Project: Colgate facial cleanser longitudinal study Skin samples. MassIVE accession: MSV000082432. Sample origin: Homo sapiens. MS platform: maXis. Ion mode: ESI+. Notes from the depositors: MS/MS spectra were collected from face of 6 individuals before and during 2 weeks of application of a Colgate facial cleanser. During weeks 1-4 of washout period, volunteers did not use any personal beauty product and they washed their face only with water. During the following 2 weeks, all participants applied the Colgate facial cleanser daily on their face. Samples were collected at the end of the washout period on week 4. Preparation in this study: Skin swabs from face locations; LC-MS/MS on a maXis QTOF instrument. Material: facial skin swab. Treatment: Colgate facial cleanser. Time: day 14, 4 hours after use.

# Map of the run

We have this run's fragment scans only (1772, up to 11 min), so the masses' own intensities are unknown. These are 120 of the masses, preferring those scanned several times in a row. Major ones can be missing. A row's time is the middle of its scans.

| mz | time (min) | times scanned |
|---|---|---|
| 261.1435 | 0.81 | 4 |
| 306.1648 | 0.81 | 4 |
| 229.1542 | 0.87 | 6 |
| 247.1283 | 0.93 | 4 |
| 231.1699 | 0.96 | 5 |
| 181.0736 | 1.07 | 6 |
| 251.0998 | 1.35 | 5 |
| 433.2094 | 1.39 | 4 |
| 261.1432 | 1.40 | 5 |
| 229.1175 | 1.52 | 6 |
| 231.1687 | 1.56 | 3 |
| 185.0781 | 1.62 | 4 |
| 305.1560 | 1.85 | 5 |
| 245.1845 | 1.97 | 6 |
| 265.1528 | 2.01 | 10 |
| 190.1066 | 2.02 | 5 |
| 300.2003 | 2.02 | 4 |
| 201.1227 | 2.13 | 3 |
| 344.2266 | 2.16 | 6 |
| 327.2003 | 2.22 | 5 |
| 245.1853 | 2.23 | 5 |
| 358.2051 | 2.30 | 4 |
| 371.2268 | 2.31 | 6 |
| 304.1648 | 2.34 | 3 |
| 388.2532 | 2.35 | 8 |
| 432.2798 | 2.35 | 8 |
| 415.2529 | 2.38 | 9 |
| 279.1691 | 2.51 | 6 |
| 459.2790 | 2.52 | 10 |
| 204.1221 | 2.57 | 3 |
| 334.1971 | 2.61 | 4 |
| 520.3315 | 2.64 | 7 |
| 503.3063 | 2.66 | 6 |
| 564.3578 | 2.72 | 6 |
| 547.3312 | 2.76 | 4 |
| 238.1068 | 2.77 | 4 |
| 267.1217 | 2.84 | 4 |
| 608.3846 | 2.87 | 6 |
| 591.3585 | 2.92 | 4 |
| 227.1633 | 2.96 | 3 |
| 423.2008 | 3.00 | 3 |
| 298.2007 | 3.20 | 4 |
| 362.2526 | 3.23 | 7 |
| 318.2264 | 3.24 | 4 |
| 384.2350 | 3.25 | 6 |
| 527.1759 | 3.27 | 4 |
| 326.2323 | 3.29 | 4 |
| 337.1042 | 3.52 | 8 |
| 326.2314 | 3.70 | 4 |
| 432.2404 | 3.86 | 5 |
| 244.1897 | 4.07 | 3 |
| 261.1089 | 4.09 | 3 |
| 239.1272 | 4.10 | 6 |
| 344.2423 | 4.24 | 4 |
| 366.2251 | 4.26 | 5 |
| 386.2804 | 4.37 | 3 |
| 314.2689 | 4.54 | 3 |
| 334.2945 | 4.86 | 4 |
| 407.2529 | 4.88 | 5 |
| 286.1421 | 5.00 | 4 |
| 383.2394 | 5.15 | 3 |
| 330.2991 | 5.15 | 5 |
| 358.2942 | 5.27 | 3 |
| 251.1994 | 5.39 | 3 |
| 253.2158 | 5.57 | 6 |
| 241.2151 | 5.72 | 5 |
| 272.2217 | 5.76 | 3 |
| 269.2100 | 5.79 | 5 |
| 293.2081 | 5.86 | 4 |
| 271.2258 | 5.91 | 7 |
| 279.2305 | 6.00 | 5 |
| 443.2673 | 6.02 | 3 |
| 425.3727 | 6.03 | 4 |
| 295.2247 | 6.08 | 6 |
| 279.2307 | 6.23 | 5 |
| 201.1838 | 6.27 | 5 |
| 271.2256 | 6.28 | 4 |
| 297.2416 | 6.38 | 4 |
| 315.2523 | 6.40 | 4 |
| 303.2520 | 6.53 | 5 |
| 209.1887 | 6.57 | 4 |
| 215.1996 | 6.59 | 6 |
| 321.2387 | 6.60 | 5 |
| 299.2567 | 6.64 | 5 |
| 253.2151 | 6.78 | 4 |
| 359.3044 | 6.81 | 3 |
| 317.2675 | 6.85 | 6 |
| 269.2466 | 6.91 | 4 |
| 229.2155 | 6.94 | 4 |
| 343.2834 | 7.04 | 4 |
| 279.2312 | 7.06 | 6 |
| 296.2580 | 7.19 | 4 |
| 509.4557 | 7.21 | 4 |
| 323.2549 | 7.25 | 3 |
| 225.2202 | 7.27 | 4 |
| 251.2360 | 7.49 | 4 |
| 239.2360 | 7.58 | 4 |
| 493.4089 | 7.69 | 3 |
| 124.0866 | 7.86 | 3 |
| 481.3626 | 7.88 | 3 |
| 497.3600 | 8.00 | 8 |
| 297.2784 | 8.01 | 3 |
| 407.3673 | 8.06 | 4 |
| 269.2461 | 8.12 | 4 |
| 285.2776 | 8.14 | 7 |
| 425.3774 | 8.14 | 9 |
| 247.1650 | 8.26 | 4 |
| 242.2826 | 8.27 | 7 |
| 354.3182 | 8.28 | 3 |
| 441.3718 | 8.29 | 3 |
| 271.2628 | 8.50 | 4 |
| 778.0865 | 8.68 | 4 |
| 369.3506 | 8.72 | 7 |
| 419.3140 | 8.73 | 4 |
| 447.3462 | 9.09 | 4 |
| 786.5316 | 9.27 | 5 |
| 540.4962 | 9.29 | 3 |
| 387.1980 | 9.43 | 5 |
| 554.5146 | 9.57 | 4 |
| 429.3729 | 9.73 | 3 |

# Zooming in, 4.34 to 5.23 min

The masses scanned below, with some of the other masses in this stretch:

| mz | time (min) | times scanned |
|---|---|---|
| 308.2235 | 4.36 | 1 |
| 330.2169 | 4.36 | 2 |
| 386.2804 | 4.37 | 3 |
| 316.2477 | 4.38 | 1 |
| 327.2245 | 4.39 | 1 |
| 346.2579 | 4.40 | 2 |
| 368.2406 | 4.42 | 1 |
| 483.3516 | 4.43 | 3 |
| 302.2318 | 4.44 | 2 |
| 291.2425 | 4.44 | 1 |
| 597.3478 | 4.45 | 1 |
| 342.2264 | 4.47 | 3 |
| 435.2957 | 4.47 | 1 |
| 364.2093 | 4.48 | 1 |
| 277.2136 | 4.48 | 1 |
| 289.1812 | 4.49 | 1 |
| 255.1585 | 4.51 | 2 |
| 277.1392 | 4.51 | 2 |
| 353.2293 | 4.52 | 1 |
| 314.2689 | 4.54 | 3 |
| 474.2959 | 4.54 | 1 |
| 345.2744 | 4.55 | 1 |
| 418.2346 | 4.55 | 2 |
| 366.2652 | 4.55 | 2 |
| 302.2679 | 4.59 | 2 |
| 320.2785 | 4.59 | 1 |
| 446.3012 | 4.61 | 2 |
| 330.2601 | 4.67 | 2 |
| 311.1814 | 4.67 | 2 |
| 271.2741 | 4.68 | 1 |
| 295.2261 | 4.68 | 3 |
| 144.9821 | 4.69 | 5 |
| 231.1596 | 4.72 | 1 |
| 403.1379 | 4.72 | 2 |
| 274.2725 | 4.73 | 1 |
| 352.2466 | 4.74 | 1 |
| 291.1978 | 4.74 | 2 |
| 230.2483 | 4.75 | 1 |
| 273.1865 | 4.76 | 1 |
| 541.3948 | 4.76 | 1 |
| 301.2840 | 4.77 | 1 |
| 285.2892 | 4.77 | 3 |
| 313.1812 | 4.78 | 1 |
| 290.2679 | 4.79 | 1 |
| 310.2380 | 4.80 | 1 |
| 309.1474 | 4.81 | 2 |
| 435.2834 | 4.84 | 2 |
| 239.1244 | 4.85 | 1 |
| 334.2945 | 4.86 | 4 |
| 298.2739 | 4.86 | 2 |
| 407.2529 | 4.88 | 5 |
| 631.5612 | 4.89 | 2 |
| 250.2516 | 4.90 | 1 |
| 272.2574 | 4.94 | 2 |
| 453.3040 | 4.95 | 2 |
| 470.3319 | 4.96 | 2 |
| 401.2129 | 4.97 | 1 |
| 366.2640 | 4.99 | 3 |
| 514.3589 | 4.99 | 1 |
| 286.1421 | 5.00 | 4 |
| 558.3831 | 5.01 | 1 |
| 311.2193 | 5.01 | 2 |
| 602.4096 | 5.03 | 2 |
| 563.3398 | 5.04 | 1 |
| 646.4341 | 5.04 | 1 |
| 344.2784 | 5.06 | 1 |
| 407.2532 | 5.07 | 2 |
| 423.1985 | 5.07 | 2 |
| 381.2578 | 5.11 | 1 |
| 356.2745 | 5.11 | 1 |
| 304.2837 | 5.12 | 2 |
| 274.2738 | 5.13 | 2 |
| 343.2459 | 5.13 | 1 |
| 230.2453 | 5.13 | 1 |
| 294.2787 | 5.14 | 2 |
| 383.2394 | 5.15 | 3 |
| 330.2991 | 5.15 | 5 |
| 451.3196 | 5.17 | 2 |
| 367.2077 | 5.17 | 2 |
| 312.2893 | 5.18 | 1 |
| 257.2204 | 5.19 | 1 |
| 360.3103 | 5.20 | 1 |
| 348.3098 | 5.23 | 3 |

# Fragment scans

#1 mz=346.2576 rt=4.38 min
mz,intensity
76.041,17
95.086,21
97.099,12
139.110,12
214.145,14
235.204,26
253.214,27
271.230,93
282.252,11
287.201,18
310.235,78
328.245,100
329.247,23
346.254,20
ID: C18H36NO5+; most likely C18H35NO5 as [M+H]+. No structure assigned. Class: Carboxylic acids and derivatives.
Peaks:
- m/z 95.086 C7H11+
- m/z 139.110 C9H15O+
- m/z 214.145 C11H20NO3+
- m/z 235.204 C16H27O+
- m/z 253.214 C16H29O2+
- m/z 310.235 C18H32NO3+
- m/z 328.245 C18H34NO4+
- m/z 346.254 C18H36NO5+ precursor
Ranked candidates for C18H35NO5 [M+H]+:
- CCCCCCC(O)C(O)CCCCCCCC(=O)NCC(=O)O (in silico), p=5%
- O=C(O)CNC(=O)CCCCCCCC(O)CCCCCCCO (in silico), p=4%
- O=C(O)CNC(=O)CCCCCCCCC(O)CCCCCCO (in silico), p=4%
- not listed, p=87%

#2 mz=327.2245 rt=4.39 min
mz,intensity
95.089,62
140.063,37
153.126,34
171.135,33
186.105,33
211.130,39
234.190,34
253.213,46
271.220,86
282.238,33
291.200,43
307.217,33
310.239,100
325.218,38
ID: Losses from the precursor: HF to 307.217. No formula scored well. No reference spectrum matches.

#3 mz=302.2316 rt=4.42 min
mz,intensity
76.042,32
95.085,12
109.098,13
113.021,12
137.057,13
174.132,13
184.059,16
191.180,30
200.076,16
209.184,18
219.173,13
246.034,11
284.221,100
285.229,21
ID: C16H32NO4+; most likely C16H31NO4 as [M+H]+. No structure assigned.
Peaks:
- m/z 95.085 C7H11+
- m/z 191.180 C14H23+
- m/z 219.173 C15H23O+
- m/z 284.221 C16H30NO3+

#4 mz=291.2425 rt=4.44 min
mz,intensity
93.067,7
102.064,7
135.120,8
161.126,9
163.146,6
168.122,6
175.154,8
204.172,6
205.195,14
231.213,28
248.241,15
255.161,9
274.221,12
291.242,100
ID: No formula scored well. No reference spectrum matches.

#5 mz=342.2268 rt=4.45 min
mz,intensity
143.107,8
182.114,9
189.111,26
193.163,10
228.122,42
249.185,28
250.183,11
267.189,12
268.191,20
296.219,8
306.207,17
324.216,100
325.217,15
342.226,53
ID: The ion is C18H32NO5+.
Peaks:
- m/z 143.107 C8H15O2+
- m/z 189.111 C9H17O4+
- m/z 228.122 C11H18NO4+
- m/z 249.185 C16H25O2+
- m/z 268.191 C15H26NO3+
- m/z 306.207 C18H28NO3+
- m/z 324.216 C18H30NO4+
- m/z 342.226 C18H32NO5+ precursor

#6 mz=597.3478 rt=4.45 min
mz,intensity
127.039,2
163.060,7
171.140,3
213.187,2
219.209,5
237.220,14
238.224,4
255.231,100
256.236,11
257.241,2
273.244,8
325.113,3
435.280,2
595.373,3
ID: Best ion formula, uncertain: C28H53O13+. This scan alone may not settle the call.
Peaks:
- m/z 163.060 C6H11O5+
- m/z 219.209 C16H27+
- m/z 237.220 C16H29O+
- m/z 255.231 C16H31O2+
- m/z 273.244 C16H33O3+
Ranked candidates for C28H52O13 [M+H]+:
- COC(=O)CCCCCCCCCCCCCCOC1OC(CO)C(OC2OC(CO)C(O)C(O)C2O)C(O)C1O, p=11%
- CC(CCCCCCCCCCCCCC(=O)O)OC1OC(CO)C(O)C(O)C1OC1OC(CO)C(O)C(O)C1O, p=9%
- COC(=O)CCCCCCCCCCCCCCOC1OC(COC2OC(CO)C(O)C(O)C2O)C(O)C(O)C1O, p=8%
- O=C(O)CCCCCCCCCCCCCCCOC1OC(CO)C(O)C(O)C1OC1OC(CO)C(O)C(O)C1O, p=5%
- CCCCCCCC(O)C(CCCCCC)C(=O)OCC1OC(OC2OC(CO)C(O)C(O)C2O)C(O)C(O)C1O, p=4%
- not listed, p=63%

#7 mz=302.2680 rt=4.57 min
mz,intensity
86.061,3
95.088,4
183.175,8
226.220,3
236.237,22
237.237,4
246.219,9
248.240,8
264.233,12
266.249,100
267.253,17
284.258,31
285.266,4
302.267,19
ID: The ion is C17H36NO3+.
Peaks:
- m/z 183.175 C12H23O+
- m/z 236.237 C16H30N+
- m/z 266.249 C17H32NO+
- m/z 284.258 C17H34NO2+
- m/z 302.267 C17H36NO3+ precursor

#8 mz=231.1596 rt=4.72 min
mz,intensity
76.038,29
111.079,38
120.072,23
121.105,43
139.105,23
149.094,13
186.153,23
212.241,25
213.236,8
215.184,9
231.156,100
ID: The ion is C12H23O4+. This scan alone may not settle the call.

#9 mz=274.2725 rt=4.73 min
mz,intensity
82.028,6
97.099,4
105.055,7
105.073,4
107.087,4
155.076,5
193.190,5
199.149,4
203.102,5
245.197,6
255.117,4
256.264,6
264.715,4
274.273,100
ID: Best ion formula, uncertain: C16H36NO2+. This scan alone may not settle the call.

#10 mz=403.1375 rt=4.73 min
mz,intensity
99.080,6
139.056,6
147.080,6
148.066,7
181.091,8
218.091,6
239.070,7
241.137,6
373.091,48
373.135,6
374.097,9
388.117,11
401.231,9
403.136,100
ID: Best ion formula, uncertain: C21H23O8+.

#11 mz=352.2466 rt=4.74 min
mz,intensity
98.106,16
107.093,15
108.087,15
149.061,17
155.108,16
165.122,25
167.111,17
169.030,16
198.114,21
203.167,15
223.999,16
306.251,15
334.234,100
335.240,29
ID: Losses from the precursor: H2O to 334.234. No formula scored well. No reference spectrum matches.

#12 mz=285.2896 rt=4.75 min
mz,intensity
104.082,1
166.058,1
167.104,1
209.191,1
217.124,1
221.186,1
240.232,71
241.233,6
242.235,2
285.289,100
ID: Likely N-[3-(Dimethylamino)propyl]dodecanamide, CCCCCCCCCCCC(=O)NCCCN(C)C or a close isomer (C17H36N2O, [M+H]+). Class: Fatty Acyls.
Peaks:
- m/z 240.232 C15H30NO+
- m/z 285.289 C17H37N2O+ precursor

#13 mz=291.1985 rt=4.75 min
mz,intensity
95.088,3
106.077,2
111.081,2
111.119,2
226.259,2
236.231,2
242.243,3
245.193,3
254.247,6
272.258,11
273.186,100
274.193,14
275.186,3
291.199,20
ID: Best ion formula, uncertain: C15H31O3S+.
Peaks:
- m/z 273.186 C15H29O2S+
- m/z 291.199 C15H31O3S+ precursor

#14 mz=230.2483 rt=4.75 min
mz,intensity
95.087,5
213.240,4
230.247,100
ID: Best ion formula, uncertain: C14H32NO+. This scan alone may not settle the call.

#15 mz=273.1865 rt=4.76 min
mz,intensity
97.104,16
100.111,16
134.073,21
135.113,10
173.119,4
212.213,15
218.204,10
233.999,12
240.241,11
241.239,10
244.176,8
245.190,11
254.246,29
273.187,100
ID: Losses from the precursor: CO to 245.190. By mass alone: 100.111 C6H14N+. No formula scored well. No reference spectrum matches.

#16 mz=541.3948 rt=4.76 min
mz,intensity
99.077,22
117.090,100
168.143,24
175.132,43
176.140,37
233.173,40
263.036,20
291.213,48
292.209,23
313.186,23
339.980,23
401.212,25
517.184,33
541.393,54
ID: Best ion formula, uncertain: C27H57O10+.

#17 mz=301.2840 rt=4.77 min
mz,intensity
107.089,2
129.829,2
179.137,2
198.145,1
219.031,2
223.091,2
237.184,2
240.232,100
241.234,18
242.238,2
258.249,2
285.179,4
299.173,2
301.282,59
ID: C17H37N2O2+; most likely C17H36N2O2 as [M+H]+. No structure assigned. This scan alone may not settle the call.
Peaks:
- m/z 240.232 C15H30NO+
- m/z 301.282 C17H37N2O2+ precursor
Ranked candidates for C17H36N2O2 [M+H]+:
- lauramidopropyl dimethylamine oxide, CCCCCCCCCCCC(=O)NCCC[N+](C)(C)[O-], p=45%
- not listed, p=55%

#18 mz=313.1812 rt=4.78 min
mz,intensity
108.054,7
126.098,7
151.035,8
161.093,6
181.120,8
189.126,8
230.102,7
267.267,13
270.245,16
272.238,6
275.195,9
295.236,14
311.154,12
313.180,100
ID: Best ion formula, uncertain: C20H25O3+. This scan alone may not settle the call.

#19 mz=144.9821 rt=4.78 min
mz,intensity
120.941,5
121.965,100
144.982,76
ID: Best ion formula, uncertain: C5H2N2NaS+. This scan alone may not settle the call. Some main peaks are unassigned, so the spectrum may be mixed.

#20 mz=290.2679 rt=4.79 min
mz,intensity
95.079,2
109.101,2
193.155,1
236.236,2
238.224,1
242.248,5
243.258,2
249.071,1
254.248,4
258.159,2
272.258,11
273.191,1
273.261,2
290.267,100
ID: Best ion formula, uncertain: C16H36NO3+.
Peaks:
- m/z 109.101 C8H13+
- m/z 236.236 C16H30N+
- m/z 242.248 C15H32NO+
- m/z 254.248 C16H32NO+
- m/z 272.258 C16H34NO2+
- m/z 290.267 C16H36NO3+ precursor

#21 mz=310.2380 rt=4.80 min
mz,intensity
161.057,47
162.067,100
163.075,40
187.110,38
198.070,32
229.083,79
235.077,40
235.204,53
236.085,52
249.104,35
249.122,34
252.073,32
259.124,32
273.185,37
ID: Best ion formula, uncertain: C18H32NO3+.

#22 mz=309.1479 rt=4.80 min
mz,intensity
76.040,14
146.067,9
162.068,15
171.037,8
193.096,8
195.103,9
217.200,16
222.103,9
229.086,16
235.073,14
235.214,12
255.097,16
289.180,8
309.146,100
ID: Best ion formula, uncertain: C20H21O3+.

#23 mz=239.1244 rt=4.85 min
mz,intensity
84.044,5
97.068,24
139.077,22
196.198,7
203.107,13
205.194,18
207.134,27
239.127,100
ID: Best ion formula, uncertain: C11H20NaO4+. This scan alone may not settle the call.

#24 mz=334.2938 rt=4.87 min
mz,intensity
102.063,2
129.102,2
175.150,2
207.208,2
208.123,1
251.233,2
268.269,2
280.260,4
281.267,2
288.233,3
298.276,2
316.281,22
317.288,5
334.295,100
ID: Best ion formula, uncertain: C18H40NO4+. This scan alone may not settle the call.

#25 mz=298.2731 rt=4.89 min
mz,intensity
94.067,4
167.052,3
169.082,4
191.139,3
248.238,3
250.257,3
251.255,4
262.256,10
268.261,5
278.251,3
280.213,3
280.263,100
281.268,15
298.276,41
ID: C18H36NO2+; most likely C18H35NO2 as [M+H]+. No structure assigned. This scan alone may not settle the call.
Peaks:
- m/z 268.261 C17H34NO+
- m/z 280.263 C18H34NO+
- m/z 298.276 C18H36NO2+ precursor

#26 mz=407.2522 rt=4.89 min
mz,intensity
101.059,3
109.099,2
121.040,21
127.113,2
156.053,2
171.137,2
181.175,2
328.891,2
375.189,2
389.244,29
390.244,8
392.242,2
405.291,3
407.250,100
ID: Losses from the precursor: H2O to 389.244. Tentative formulas, best first: C22H35N2O5+, score 0.76. Top candidate: [M+H]+ of C22H34N2O5. Assuming C22H35N2O5+: fragment formulas: 389.244 C22H33N2O4+, 171.137 C10H19O2+, 121.040 C6H5N2O+, 101.059 C5H9O2+. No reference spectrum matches.

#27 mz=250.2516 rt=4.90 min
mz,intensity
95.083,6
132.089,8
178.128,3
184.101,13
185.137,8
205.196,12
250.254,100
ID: The ion is C17H32N+. This scan alone may not settle the call.

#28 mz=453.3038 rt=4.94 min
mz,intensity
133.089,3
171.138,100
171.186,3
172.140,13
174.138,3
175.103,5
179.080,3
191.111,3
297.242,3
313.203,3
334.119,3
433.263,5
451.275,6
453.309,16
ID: The ion is C22H45O9+. Another ion of the same compound would help confirm this.
Peaks:
- m/z 171.138 C10H19O2+
- m/z 453.309 C22H45O9+ precursor

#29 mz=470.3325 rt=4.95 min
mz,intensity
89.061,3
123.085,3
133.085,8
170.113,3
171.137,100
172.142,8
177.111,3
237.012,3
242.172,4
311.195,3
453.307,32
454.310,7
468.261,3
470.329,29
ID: C22H48NO9+; most likely C22H44O9 as [M+NH4]+. No structure assigned. Class: Fatty Acyls.
Peaks:
- m/z 133.085 C6H13O3+
- m/z 171.137 C10H19O2+
- m/z 453.307 C22H45O9+
- m/z 470.329 C22H48NO9+ precursor
Ranked candidates for C22H44O9 [M+NH4]+:
- CCCCCCCC(=O)OCCOCCOCCOCCOCCOCCOCCO, p=49%
- CCCCC(CC)C(=O)OCCOCCOCCOCCOCCOCCOCCO, p=25%
- not listed, p=26%

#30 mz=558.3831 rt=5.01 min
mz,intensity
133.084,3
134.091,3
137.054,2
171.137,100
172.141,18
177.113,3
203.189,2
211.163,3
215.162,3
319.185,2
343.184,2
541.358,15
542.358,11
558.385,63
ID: The ion is C26H56NO11+. Another ion of the same compound would help confirm this.
Peaks:
- m/z 171.137 C10H19O2+
- m/z 541.358 C26H53O11+
- m/z 558.385 C26H56NO11+ precursor

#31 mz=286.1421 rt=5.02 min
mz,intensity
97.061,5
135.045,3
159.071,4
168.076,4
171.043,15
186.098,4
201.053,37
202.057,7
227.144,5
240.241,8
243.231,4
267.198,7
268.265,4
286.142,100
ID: The ion is C17H20NO3+. Class: Benzodioxoles.
Peaks:
- m/z 135.045 C8H7O2+
- m/z 171.043 C11H7O2+
- m/z 201.053 C12H9O3+
- m/z 227.144 C16H19O+
- m/z 286.142 C17H20NO3+ precursor

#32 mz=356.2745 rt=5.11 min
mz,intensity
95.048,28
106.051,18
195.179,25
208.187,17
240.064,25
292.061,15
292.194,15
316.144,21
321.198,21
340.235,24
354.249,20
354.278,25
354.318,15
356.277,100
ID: Best ion formula, uncertain: C18H39NNaO4+. Another ion of the same compound would help confirm this.

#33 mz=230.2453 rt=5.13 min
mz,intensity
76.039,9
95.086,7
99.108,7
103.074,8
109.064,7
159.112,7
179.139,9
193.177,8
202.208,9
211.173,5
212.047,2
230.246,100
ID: Best ion formula, uncertain: C14H32NO+. This scan alone may not settle the call.

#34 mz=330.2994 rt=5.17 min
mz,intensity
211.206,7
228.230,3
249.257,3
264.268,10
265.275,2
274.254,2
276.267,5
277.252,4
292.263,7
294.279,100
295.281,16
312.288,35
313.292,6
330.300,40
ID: The ion is C19H40NO3+.
Peaks:
- m/z 211.206 C14H27O+
- m/z 264.268 C18H34N+
- m/z 276.267 C19H34N+
- m/z 294.279 C19H36NO+
- m/z 312.288 C19H38NO2+
- m/z 330.300 C19H40NO3+ precursor

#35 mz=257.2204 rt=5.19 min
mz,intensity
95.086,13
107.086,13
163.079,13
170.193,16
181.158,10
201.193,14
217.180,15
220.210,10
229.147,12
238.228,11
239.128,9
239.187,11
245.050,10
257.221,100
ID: No formula scored well. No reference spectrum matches.

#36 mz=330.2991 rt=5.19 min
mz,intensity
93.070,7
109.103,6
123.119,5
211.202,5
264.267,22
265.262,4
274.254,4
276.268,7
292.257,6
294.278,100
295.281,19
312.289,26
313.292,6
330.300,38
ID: C19H40NO3+; most likely C19H39NO3 as [M+H]+. No structure assigned.
Peaks:
- m/z 93.070 C7H9+
- m/z 264.267 C18H34N+
- m/z 276.268 C19H34N+
- m/z 294.278 C19H36NO+
- m/z 312.289 C19H38NO2+
- m/z 330.300 C19H40NO3+ precursor

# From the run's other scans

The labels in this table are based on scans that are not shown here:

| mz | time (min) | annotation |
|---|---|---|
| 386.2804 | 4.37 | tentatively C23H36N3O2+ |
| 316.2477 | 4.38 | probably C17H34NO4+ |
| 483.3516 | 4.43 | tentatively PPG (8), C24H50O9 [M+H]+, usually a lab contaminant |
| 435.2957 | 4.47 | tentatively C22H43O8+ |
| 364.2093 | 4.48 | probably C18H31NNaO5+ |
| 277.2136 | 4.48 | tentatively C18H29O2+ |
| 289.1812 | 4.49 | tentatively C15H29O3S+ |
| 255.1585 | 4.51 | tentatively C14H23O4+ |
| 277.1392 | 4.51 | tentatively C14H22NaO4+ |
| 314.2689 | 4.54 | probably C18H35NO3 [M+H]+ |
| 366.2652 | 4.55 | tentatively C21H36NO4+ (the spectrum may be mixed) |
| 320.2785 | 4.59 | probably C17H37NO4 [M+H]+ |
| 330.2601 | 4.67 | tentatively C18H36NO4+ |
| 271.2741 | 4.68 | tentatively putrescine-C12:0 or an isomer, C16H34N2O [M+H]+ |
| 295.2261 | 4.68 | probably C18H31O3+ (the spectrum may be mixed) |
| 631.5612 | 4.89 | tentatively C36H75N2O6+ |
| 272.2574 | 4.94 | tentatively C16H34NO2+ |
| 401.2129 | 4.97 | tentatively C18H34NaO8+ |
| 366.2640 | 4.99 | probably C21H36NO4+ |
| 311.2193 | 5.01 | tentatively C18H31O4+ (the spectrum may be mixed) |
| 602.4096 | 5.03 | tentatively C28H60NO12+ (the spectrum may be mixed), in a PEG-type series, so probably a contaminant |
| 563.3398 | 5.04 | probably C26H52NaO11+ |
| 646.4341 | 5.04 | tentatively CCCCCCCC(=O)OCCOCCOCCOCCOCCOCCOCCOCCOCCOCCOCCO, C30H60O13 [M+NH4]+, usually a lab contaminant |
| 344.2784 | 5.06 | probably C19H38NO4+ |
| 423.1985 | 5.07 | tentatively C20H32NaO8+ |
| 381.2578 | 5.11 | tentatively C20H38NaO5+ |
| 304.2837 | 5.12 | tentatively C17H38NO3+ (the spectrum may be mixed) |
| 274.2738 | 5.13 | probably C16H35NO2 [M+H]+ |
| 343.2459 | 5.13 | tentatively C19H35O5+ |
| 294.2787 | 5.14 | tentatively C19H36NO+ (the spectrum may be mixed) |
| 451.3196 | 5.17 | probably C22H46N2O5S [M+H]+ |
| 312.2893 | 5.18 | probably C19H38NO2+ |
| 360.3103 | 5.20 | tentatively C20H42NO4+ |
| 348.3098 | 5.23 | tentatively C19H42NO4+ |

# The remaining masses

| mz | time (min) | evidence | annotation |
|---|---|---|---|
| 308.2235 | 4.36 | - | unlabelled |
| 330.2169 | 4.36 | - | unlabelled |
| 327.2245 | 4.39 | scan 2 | unlabelled |
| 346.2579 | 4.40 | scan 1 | probably C18H35NO5 [M+H]+ |
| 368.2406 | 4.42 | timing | probably [M+Na]+ of the molecule that gives 346.2579 (C18H35NO5) |
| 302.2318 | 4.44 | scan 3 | probably C16H31NO4 [M+H]+ |
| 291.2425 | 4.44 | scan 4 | unlabelled |
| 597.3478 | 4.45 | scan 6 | tentatively C28H53O13+ |
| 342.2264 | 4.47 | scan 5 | C18H32NO5+ |
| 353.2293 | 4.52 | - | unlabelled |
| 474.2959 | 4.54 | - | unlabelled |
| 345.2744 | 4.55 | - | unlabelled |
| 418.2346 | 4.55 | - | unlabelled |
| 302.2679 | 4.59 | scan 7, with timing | probably [M+H-H2O]+ of the molecule that gives 320.2785 (C17H37NO4) |
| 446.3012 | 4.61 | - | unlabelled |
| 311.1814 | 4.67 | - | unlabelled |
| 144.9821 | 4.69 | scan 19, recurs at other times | tentatively C5H2N2NaS+ (the spectrum may be mixed) (perhaps background, or a peak's tail) |
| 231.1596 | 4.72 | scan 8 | probably C12H23O4+ |
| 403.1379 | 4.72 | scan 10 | tentatively C21H23O8+ |
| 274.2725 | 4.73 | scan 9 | tentatively C16H36NO2+ |
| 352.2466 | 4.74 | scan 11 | unlabelled |
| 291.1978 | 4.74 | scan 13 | tentatively C15H31O3S+ |
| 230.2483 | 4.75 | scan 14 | tentatively C14H32NO+ |
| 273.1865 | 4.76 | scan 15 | unlabelled |
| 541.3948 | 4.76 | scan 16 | tentatively C27H57O10+ |
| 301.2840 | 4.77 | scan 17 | probably C17H36N2O2 [M+H]+ |
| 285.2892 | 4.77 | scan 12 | likely N-[3-(Dimethylamino)propyl]dodecanamide or an isomer, C17H36N2O [M+H]+, usually a lab contaminant |
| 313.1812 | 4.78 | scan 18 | tentatively C20H25O3+ |
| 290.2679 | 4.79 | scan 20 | tentatively C16H36NO3+ |
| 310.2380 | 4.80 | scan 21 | tentatively C18H32NO3+ |
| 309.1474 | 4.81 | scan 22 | tentatively C20H21O3+ |
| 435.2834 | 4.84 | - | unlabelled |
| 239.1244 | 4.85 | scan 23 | tentatively C11H20NaO4+ |
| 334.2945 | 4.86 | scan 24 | tentatively C18H40NO4+ |
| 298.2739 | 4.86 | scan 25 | probably C18H35NO2 [M+H]+ |
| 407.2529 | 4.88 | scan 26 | unlabelled |
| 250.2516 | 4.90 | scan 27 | probably C17H32N+ |
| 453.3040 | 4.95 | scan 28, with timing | probably [M+H]+ of the molecule that gives 470.3319 (C22H44O9), in a PEG-type series, so probably a contaminant |
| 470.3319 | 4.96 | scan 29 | probably C22H44O9 [M+NH4]+, in a PEG-type series, so probably a contaminant |
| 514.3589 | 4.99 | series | probably an ethoxylated polymer, in a series 44.026 Da apart in neutral mass |
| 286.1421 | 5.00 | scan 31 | C17H20NO3+ |
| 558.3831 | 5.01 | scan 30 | probably C26H56NO11+, in a PEG-type series, so probably a contaminant |
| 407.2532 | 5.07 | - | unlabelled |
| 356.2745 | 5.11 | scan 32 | tentatively C18H39NNaO4+ |
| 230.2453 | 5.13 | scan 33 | tentatively C14H32NO+ |
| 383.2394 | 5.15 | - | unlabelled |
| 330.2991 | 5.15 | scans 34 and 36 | probably C19H39NO3 [M+H]+ |
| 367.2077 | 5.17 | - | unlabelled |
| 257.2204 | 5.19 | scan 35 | unlabelled |

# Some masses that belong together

- At 4.40 min, 2 masses probably come from one molecule, C18H35NO5: 346.2579 [M+H]+ and 368.2406 [M+Na]+.
- At 4.59 min, 2 masses probably come from one molecule, C17H37NO4: 320.2785 [M+H]+ and 302.2679 [M+H-H2O]+.
- At 4.96 min, 2 masses probably come from one molecule, C22H44O9, in a PEG-type series, so probably a contaminant: 470.3319 [M+NH4]+ and 453.3040 [M+H]+.